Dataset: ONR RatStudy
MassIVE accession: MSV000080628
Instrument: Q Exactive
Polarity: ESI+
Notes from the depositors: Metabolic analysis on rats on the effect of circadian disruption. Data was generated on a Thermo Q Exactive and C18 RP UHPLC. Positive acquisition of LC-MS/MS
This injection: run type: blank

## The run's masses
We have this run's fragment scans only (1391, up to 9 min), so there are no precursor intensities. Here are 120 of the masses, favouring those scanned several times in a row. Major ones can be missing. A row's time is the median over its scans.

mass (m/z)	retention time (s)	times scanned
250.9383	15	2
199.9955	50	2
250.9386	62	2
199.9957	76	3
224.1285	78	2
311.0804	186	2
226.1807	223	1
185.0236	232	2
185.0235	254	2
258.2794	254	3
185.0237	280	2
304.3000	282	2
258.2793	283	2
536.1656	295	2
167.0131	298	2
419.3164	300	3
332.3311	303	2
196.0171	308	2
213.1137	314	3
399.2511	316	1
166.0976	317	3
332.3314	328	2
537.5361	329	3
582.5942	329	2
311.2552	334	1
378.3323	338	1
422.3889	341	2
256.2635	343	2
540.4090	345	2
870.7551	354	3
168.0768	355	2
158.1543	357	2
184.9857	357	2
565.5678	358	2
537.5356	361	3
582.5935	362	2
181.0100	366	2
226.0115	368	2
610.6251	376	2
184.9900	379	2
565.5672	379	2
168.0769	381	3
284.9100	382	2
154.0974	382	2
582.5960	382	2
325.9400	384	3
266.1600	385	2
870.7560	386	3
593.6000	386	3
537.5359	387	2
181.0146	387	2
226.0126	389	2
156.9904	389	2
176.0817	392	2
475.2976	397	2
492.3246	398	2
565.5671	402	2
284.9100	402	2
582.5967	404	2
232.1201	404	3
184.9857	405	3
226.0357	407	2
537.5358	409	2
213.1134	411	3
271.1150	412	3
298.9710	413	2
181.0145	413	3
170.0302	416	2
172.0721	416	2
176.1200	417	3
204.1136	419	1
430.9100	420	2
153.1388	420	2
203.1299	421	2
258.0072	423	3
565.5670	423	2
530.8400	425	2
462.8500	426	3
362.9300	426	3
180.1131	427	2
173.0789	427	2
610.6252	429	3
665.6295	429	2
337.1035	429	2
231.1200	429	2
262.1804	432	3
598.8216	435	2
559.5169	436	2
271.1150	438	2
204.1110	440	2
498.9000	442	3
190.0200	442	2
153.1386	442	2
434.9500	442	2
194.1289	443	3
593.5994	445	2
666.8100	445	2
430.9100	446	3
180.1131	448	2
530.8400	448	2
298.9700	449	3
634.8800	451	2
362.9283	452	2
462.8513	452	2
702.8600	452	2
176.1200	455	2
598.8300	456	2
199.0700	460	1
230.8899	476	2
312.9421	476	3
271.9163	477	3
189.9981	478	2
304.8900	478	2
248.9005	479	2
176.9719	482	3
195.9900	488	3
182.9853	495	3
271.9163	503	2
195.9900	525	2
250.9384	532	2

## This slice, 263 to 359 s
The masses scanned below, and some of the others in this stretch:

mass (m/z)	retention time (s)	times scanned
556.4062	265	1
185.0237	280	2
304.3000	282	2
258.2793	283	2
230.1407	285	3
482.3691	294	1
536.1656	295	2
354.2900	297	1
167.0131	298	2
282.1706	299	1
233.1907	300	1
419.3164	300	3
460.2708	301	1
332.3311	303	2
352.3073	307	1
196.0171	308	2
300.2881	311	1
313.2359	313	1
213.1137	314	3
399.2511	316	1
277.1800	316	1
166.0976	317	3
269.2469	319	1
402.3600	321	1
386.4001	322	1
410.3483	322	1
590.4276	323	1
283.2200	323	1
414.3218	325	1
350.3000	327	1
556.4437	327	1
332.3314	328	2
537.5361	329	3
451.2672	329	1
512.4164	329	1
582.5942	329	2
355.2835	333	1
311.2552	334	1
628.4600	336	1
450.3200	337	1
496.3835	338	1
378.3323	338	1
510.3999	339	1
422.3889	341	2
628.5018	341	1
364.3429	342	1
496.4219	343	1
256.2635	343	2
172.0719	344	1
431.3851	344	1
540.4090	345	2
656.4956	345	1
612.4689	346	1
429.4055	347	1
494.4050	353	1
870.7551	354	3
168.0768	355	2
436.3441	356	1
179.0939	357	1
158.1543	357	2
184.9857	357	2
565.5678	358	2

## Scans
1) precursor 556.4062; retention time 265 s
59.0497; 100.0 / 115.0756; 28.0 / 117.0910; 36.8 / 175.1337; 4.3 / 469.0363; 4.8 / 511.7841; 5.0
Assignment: C27H58NO10+; most likely C27H54O10 as [M+NH4]+. No structure assigned. Estimated probability 0.94. Class: Organooxygen compounds.
Possible structures for C27H54O10 [M+NH4]+ (probability):
  CC(O)COC(C)COC(C)COC(C)COC(C)COC(C)COC(C)COC(C)COCC1CO1 (in silico) (0.11)
  CC(CO)OCC(C)OCC(C)OCC(C)OCC(C)OCC(C)OCC(C)OCC(C)OCC1CO1 (in silico) (0.03)
  not listed (0.86)
Peaks:
  59.0497: C3H7O+
  115.0756: C6H11O2+
  117.0910: C6H13O2+
  175.1337: C9H19O3+

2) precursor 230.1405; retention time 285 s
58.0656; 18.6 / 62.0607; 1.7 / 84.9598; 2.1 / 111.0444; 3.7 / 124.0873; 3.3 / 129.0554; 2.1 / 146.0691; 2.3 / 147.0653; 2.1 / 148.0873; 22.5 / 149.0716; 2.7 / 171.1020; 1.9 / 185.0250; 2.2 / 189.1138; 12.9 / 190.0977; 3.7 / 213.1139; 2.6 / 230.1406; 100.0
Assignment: Composition C12H16N5+; not identified further. Estimated probability 1.00. Class: Diazines.
Peaks:
  58.0656: C3H8N+
  124.0873: C6H10N3+
  148.0873: C8H10N3+
  189.1138: C10H13N4+
  213.1139: C12H13N4+
  230.1406: C12H16N5+ (precursor)

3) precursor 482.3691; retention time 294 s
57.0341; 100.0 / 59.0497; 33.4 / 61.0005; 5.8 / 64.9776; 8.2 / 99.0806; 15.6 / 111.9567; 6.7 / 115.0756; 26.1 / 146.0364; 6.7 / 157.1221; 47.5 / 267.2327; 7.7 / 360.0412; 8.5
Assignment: C24H52NO8+; most likely C24H48O8 as [M+NH4]+. No structure assigned. Estimated probability 0.85. Class: Organooxygen compounds.
Possible structures for C24H48O8 [M+NH4]+ (probability):
  C=CCOCC(C)OCC(C)OCC(C)OCC(C)OCC(C)OCC(C)OCC(C)O (in silico) (0.22)
  not listed (0.78)
Peaks:
  57.0341: C3H5O+
  59.0497: C3H7O+
  99.0806: C6H11O+
  115.0756: C6H11O2+
  157.1221: C9H17O2+

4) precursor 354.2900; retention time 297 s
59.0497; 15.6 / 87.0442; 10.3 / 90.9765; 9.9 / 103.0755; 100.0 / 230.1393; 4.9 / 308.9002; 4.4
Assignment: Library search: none. No confident formula. Small ions: 87.0442 C4H7O2+, 59.0497 C3H7O+.

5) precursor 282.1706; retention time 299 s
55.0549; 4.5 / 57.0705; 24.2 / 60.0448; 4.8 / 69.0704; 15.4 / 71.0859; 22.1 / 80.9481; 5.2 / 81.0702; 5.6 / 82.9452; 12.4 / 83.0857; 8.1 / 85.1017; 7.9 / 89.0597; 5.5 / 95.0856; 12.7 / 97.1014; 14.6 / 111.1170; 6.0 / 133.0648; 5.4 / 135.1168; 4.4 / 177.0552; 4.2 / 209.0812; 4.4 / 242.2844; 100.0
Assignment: C15H24NO4+; most likely C15H20O4 as [M+NH4]+. No structure assigned. Some main peaks are unassigned, so the spectrum may be mixed.

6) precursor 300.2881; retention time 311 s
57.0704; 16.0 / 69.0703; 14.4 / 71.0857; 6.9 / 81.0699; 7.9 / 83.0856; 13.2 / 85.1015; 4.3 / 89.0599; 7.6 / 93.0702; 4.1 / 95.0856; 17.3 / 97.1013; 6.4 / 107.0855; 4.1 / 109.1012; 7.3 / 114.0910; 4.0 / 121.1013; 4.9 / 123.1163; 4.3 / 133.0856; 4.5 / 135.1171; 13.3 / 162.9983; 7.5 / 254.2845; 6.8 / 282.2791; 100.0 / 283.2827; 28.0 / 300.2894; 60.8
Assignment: Tentative: SPB 18:1;O2 (C18H37NO2, [M+H]+). Belongs to sphingoid base.
Peaks:
  57.0704: C4H9+
  69.0703: C5H9+
  71.0857: C5H11+
  81.0699: C6H9+
  83.0856: C6H11+
  85.1015: C6H13+
  93.0702: C7H9+
  95.0856: C7H11+
  97.1013: C7H13+
  107.0855: C8H11+
  109.1012: C8H13+
  121.1013: C9H13+
  123.1163: C9H15+
  135.1171: C10H15+
  282.2791: C18H36NO+
  300.2894: C18H38NO2+ (precursor)

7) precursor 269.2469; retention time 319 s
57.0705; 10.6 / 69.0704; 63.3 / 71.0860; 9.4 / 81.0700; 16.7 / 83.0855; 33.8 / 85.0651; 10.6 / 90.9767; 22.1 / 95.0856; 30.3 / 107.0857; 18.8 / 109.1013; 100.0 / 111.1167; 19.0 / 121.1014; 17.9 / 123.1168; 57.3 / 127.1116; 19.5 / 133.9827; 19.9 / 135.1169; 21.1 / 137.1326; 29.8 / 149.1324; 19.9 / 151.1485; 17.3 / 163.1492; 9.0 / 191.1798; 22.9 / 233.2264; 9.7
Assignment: C17H33O2+; most likely C17H32O2 as [M+H]+. No structure assigned. Estimated probability 0.85.
Possible structures for C17H32O2 [M+H]+ (probability):
  CC(O)CC1C(C)(O)CCC2C(C)(C)CCCC21C (0.16)
  not listed (0.84)
Peaks:
  57.0705: C4H9+
  69.0704: C5H9+
  71.0860: C5H11+
  81.0700: C6H9+
  83.0855: C6H11+
  85.0651: C5H9O+
  95.0856: C7H11+
  107.0857: C8H11+
  109.1013: C8H13+
  111.1167: C8H15+
  121.1014: C9H13+
  123.1168: C9H15+
  127.1116: C8H15O+
  135.1169: C10H15+
  137.1326: C10H17+
  151.1485: C11H19+
  191.1798: C14H23+
  233.2264: C17H29+

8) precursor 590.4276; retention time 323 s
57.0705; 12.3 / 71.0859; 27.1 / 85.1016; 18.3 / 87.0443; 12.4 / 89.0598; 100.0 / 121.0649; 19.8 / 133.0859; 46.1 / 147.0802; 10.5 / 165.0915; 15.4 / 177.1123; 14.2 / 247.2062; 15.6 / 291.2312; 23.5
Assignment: C31H60NO9+; most likely C31H56O9 as [M+NH4]+. No structure assigned. Estimated probability 0.98. Class: Phenol ethers.
Possible structures for C31H56O9 [M+NH4]+ (probability):
  CCCCCCCCCc1ccc(OCCOCCOCCOCCOCCOCCOCCOCCO)cc1 (0.42)
  CCCCCCC(C)(C)c1ccc(OCCOCCOCCOCCOCCOCCOCCOCCO)cc1 (0.07)
  CCC(C)CCC(CC)c1ccc(OCCOCCOCCOCCOCCOCCOCCOCCO)cc1 (0.03)
  not listed (0.48)
Peaks:
  57.0705: C4H9+
  71.0859: C5H11+
  85.1016: C6H13+
  87.0443: C4H7O2+
  121.0649: C8H9O+
  147.0802: C10H11O+
  165.0915: C10H13O2+
  247.2062: C17H27O+
  291.2312: C19H31O2+

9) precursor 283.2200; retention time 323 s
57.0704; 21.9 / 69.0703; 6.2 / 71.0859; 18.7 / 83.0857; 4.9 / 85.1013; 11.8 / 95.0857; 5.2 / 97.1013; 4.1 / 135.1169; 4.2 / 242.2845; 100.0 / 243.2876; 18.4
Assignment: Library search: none. No confident formula. Small ions: 95.0857 C7H11+, 85.1013 C6H13+, 71.0859 C5H11+, 69.0703 C5H9+, 57.0704 C4H9+.

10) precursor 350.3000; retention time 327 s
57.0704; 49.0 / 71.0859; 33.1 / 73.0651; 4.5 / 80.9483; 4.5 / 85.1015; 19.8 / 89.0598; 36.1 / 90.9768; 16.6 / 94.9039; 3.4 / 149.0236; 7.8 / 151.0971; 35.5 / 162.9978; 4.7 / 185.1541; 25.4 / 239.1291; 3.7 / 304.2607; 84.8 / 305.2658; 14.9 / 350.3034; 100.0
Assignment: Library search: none. No confident formula. Small ions: 89.0598 C4H9O2+, 85.1015 C6H13+, 73.0651 C4H9O+, 71.0859 C5H11+, 57.0704 C4H9+. Often a marker: 89.0598 (polyethylene glycol unit); isomers are possible.

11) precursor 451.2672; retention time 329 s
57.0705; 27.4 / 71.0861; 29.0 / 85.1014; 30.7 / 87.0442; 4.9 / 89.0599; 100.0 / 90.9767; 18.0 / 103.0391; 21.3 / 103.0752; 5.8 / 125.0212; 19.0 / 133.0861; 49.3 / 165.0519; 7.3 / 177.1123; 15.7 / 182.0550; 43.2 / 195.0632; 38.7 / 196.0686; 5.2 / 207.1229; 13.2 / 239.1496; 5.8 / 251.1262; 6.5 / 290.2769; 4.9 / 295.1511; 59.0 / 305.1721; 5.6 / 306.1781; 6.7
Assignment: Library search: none. Ranked ion formulas (unconfirmed): C23H40NaO7+ 0.10. Small ions: 103.0391 C4H7O3+, 89.0599 C4H9O2+, 85.1014 C6H13+, 71.0861 C5H11+, 57.0705 C4H9+. Often a marker: 89.0599 (polyethylene glycol unit); isomers are possible.

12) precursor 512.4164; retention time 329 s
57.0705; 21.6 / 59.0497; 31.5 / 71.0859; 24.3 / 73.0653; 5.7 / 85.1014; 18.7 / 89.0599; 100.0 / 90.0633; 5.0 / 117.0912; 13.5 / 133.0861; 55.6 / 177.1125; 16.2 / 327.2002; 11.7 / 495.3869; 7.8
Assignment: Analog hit: Polidocanol | CCCCCCCCCCCCOCCOCCOCCOCCOCCOCCOCCOCCOCCO | [M+NH4]+ | delta -88.0524 | -C4H8O2. Likely C26H54O8, observed as [M+NH4]+. The scaffold is a hypothesis.
Peaks:
  57.0705: C4H9+
  71.0859: C5H11+
  73.0653: C4H9O+
  85.1014: C6H13+
  89.0599: C4H9O2+
  117.0912: C6H13O2+
  133.0861: C6H13O3+
  177.1125: C8H17O4+
  327.2002: C14H31O8+
  495.3869: C26H55O8+

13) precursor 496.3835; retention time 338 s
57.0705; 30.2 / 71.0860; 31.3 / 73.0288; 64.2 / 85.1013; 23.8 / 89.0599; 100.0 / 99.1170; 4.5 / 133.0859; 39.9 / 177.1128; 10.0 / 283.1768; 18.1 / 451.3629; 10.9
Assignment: C25H54NO8+; most likely C25H50O8 as [M+NH4]+. No structure assigned. Estimated probability 0.93. Class: Carboxylic acids and derivatives.
Possible structures for C25H50O8 [M+NH4]+ (probability):
  CCCCCCCCCCCCOCCOCCOCCOCCOCCOCCOC=O (in silico) (0.18)
  not listed (0.82)
Peaks:
  57.0705: C4H9+
  71.0860: C5H11+
  73.0288: C3H5O2+
  85.1013: C6H13+
  89.0599: C4H9O2+
  99.1170: C7H15+
  133.0859: C6H13O3+
  177.1128: C8H17O4+
  283.1768: C12H27O7+
  451.3629: C24H51O7+

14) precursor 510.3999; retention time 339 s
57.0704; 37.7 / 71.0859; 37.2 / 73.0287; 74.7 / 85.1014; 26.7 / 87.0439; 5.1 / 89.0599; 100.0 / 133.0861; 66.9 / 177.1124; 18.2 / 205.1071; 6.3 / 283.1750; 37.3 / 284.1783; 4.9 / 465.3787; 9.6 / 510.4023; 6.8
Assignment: C26H56NO8+; most likely C26H52O8 as [M+NH4]+. No structure assigned. Estimated probability 0.97. Class: Carboxylic acids and derivatives.
Possible structures for C26H52O8 [M+NH4]+ (probability):
  CCCCCCCCCCCCCOCCOCCOCCOCCOCCOCCOC=O (in silico) (0.05)
  CCCCCCCCCCCCCC(=O)OCCOCCOCCOCCOCCOCCO (0.05)
  not listed (0.90)
Peaks:
  57.0704: C4H9+
  71.0859: C5H11+
  73.0287: C3H5O2+
  85.1014: C6H13+
  87.0439: C4H7O2+
  89.0599: C4H9O2+
  133.0861: C6H13O3+
  177.1124: C8H17O4+
  205.1071: C9H17O5+
  283.1750: C12H27O7+
  465.3787: C25H53O7+
  510.4023: C26H56NO8+ (precursor)

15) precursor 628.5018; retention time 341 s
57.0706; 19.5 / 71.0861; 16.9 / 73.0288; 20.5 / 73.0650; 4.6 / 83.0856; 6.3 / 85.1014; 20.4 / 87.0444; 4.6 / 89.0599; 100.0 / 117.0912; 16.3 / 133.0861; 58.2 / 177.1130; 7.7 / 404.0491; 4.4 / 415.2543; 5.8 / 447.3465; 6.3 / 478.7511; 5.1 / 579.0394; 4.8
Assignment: C32H70NO10+; most likely C32H66O10 as [M+NH4]+. No structure assigned. Estimated probability 0.95. Class: Organooxygen compounds.
Possible structures for C32H66O10 [M+NH4]+ (probability):
  CCCCCCCCCCCCCCOCCOCCOCCOCCOCCOCCOCCOCCOCCO (0.50)
  not listed (0.50)
Peaks:
  57.0706: C4H9+
  71.0861: C5H11+
  73.0288: C3H5O2+
  73.0650: C4H9O+
  83.0856: C6H11+
  85.1014: C6H13+
  87.0444: C4H7O2+
  89.0599: C4H9O2+
  117.0912: C6H13O2+
  133.0861: C6H13O3+
  177.1130: C8H17O4+
  415.2543: C18H39O10+

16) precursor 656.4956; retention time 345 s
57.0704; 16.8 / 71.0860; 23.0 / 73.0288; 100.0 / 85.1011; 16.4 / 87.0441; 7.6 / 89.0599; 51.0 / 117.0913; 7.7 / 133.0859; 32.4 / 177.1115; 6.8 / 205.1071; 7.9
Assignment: C33H70NO11+; most likely C33H66O11 as [M+NH4]+. No structure assigned. Estimated probability 0.93.
Possible structures for C33H66O11 [M+NH4]+ (probability):
  CCCCCCCCCCCCCOCCOCCOCCOCCOCCOCCOCCOCCOCCC(=O)OC (0.05)
  CCCCCCCCCCCCCOCCOCCOCCOCCOCCOCCOCCOCCOCCOC(C)=O (0.05)
  CCCCCCCCCCOCCOCCOCCOCCOCCOCCOCCOCCOCCC(=O)OC(C)(C)C (0.03)
  not listed (0.87)
Peaks:
  57.0704: C4H9+
  71.0860: C5H11+
  73.0288: C3H5O2+
  85.1011: C6H13+
  87.0441: C4H7O2+
  89.0599: C4H9O2+
  117.0913: C6H13O2+
  133.0859: C6H13O3+
  177.1115: C8H17O4+
  205.1071: C9H17O5+

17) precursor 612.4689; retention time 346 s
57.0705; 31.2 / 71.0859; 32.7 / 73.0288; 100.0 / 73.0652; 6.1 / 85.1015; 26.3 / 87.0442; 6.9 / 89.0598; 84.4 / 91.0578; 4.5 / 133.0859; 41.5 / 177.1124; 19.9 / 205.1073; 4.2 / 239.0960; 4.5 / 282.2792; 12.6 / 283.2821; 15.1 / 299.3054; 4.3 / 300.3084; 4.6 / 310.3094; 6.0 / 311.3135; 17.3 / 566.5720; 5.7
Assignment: C31H66NO10+; most likely C31H62O10 as [M+NH4]+. No structure assigned. Estimated probability 0.94.
Peaks:
  57.0705: C4H9+
  71.0859: C5H11+
  73.0288: C3H5O2+
  73.0652: C4H9O+
  85.1015: C6H13+
  87.0442: C4H7O2+
  89.0598: C4H9O2+
  133.0859: C6H13O3+
  177.1124: C8H17O4+
  205.1073: C9H17O5+
  282.2792: C18H36NO+
  310.3094: C20H40NO+

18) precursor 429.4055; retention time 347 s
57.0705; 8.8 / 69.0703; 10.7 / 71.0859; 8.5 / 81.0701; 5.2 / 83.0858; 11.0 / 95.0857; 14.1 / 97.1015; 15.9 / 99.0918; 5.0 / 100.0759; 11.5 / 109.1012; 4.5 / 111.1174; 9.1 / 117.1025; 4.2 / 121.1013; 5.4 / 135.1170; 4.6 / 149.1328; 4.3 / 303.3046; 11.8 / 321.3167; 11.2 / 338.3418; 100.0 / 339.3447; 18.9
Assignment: Composition C25H53N2O3+; not identified further. Estimated probability 0.97.
Peaks:
  57.0705: C4H9+
  69.0703: C5H9+
  71.0859: C5H11+
  81.0701: C6H9+
  83.0858: C6H11+
  95.0857: C7H11+
  97.1015: C7H13+
  99.0918: C5H11N2+
  100.0759: C5H10NO+
  109.1012: C8H13+
  111.1174: C8H15+
  117.1025: C5H13N2O+
  121.1013: C9H13+
  135.1170: C10H15+
  149.1328: C11H17+
  303.3046: C22H39+
  321.3167: C22H41O+
  338.3418: C22H44NO+

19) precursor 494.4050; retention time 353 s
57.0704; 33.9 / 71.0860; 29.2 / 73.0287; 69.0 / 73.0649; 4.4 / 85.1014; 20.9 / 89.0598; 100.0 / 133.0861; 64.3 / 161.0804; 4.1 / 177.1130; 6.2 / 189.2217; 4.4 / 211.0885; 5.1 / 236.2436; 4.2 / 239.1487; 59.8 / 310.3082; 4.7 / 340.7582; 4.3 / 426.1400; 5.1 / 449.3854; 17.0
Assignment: C26H56NO7+; most likely C26H52O7 as [M+NH4]+. No structure assigned. Estimated probability 0.91. Class: Carboxylic acids and derivatives.
Possible structures for C26H52O7 [M+NH4]+ (probability):
  CCCCCCCCCCCCCCCOCCOCCOCCOCCOCCOC=O (in silico) (0.09)
  CCCCCCCCCCCCCCCC(=O)OCCOCCOCCOCCOCCO (0.05)
  not listed (0.86)
Peaks:
  57.0704: C4H9+
  71.0860: C5H11+
  73.0287: C3H5O2+
  73.0649: C4H9O+
  85.1014: C6H13+
  161.0804: C7H13O4+
  239.1487: C10H23O6+
  449.3854: C25H53O6+

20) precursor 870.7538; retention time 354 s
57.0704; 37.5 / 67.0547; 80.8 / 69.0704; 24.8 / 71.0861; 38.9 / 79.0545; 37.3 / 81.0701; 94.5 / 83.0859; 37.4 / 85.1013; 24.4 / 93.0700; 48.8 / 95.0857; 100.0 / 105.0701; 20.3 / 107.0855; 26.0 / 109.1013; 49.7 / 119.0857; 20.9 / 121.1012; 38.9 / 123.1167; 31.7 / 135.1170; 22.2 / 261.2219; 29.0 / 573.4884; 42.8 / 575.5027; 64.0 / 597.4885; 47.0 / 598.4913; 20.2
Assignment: Lipid: TG 52:5 (C55H96O6, [M+NH4]+).
Peaks:
  57.0704: C4H9+
  67.0547: C5H7+
  69.0704: C5H9+
  71.0861: C5H11+
  79.0545: C6H7+
  81.0701: C6H9+
  83.0859: C6H11+
  85.1013: C6H13+
  93.0700: C7H9+
  95.0857: C7H11+
  105.0701: C8H9+
  107.0855: C8H11+
  109.1013: C8H13+
  119.0857: C9H11+
  121.1012: C9H13+
  123.1167: C9H15+
  135.1170: C10H15+
  261.2219: C18H29O+
  573.4884: C37H65O4+
  575.5027: C37H67O4+
  597.4885: C39H65O4+

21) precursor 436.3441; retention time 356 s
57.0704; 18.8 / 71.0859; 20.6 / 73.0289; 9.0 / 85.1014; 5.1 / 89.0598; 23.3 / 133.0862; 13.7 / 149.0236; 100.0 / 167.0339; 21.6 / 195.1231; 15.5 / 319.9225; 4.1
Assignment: C26H46NO4+; most likely C26H42O4 as [M+NH4]+. No structure assigned. Estimated probability 0.82. Class: Benzene and substituted derivatives.
Peaks:
  57.0704: C4H9+
  71.0859: C5H11+
  73.0289: C3H5O2+
  85.1014: C6H13+
  149.0236: C8H5O3+
  167.0339: C8H7O4+

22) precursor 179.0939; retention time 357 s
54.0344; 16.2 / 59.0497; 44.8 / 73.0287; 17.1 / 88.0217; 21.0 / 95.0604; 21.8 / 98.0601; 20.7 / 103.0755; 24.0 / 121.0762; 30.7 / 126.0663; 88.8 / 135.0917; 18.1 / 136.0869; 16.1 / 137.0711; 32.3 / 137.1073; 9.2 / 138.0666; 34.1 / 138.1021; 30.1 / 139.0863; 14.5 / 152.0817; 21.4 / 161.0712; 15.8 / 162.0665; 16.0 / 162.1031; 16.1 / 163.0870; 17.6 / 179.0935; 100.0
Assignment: Composition C8H11N4O+; not identified further. Estimated probability 0.94.
Peaks:
  54.0344: C3H4N+
  59.0497: C3H7O+
  95.0604: C5H7N2+
  98.0601: C5H8NO+
  121.0762: C7H9N2+
  126.0663: C5H8N3O+
  136.0869: C7H10N3+
  137.0711: C7H9N2O+
  138.0666: C6H8N3O+
  139.0863: C7H11N2O+
  152.0817: C7H10N3O+
  162.0665: C8H8N3O+
  179.0935: C8H11N4O+ (precursor)

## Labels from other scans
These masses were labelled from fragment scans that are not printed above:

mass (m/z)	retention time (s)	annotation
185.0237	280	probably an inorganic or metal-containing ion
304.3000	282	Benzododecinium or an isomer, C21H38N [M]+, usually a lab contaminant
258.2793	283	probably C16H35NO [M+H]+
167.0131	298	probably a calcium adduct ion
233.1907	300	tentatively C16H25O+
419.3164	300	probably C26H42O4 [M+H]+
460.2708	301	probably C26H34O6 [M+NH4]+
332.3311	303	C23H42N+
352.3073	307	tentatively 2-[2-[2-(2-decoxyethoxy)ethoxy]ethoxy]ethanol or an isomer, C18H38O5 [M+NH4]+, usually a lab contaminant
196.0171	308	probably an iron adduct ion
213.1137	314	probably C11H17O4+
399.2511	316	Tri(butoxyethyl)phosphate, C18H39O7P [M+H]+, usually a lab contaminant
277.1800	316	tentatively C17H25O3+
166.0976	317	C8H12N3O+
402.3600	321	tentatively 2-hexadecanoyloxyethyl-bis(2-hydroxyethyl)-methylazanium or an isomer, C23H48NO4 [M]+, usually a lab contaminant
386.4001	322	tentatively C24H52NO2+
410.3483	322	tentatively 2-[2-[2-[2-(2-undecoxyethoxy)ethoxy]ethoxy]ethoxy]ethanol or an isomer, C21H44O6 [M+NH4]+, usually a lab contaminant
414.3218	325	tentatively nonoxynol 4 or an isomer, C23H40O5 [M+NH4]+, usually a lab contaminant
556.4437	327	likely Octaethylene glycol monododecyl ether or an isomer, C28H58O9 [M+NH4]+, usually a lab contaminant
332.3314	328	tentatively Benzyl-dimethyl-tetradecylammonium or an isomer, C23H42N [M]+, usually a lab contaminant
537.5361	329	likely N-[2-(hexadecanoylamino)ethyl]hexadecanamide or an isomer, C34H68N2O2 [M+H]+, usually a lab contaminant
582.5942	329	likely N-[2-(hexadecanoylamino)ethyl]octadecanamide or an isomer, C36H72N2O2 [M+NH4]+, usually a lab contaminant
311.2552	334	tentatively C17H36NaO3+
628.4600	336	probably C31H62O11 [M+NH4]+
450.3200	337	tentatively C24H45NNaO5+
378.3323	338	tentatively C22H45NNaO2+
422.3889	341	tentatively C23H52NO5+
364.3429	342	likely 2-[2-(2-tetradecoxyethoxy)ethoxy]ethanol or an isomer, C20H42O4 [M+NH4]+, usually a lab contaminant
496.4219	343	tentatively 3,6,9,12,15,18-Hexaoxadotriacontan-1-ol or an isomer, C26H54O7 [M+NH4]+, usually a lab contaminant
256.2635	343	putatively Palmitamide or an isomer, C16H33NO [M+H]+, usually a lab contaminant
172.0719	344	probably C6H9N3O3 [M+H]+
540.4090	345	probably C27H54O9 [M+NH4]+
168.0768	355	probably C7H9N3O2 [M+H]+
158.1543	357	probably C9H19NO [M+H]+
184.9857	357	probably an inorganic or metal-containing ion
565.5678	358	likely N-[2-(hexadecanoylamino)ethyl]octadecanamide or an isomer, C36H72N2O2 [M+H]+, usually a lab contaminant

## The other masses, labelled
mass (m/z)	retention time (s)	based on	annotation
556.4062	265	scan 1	probably C27H54O10 [M+NH4]+
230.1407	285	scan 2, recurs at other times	C12H16N5+ (perhaps background, or a peak's tail)
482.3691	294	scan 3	probably C24H48O8 [M+NH4]+
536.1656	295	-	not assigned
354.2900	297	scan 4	not assigned
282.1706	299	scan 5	probably C15H20O4 [M+NH4]+ (the spectrum may be mixed)
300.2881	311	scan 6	tentatively SPB 18:1;O2 or an isomer, C18H37NO2 [M+H]+
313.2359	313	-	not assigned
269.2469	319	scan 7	probably C17H32O2 [M+H]+
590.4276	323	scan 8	probably C31H56O9 [M+NH4]+, in a PEG-type series, so probably a contaminant
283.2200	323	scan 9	not assigned
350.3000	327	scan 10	not assigned
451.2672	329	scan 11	not assigned
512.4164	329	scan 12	probably C26H54O8 [M+NH4]+, in a PEG-type series, so probably a contaminant
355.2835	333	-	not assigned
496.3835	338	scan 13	probably C25H50O8 [M+NH4]+
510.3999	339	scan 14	probably C26H52O8 [M+NH4]+, in a PEG-type series, so probably a contaminant
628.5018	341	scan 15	probably C32H66O10 [M+NH4]+
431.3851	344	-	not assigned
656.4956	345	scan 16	probably C33H66O11 [M+NH4]+
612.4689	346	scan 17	probably C31H62O10 [M+NH4]+
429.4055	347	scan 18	C25H53N2O3+
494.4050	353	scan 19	probably C26H52O7 [M+NH4]+
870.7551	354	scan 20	TG 52:5, C55H96O6 [M+NH4]+
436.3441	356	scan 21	probably C26H42O4 [M+NH4]+
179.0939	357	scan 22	C8H11N4O+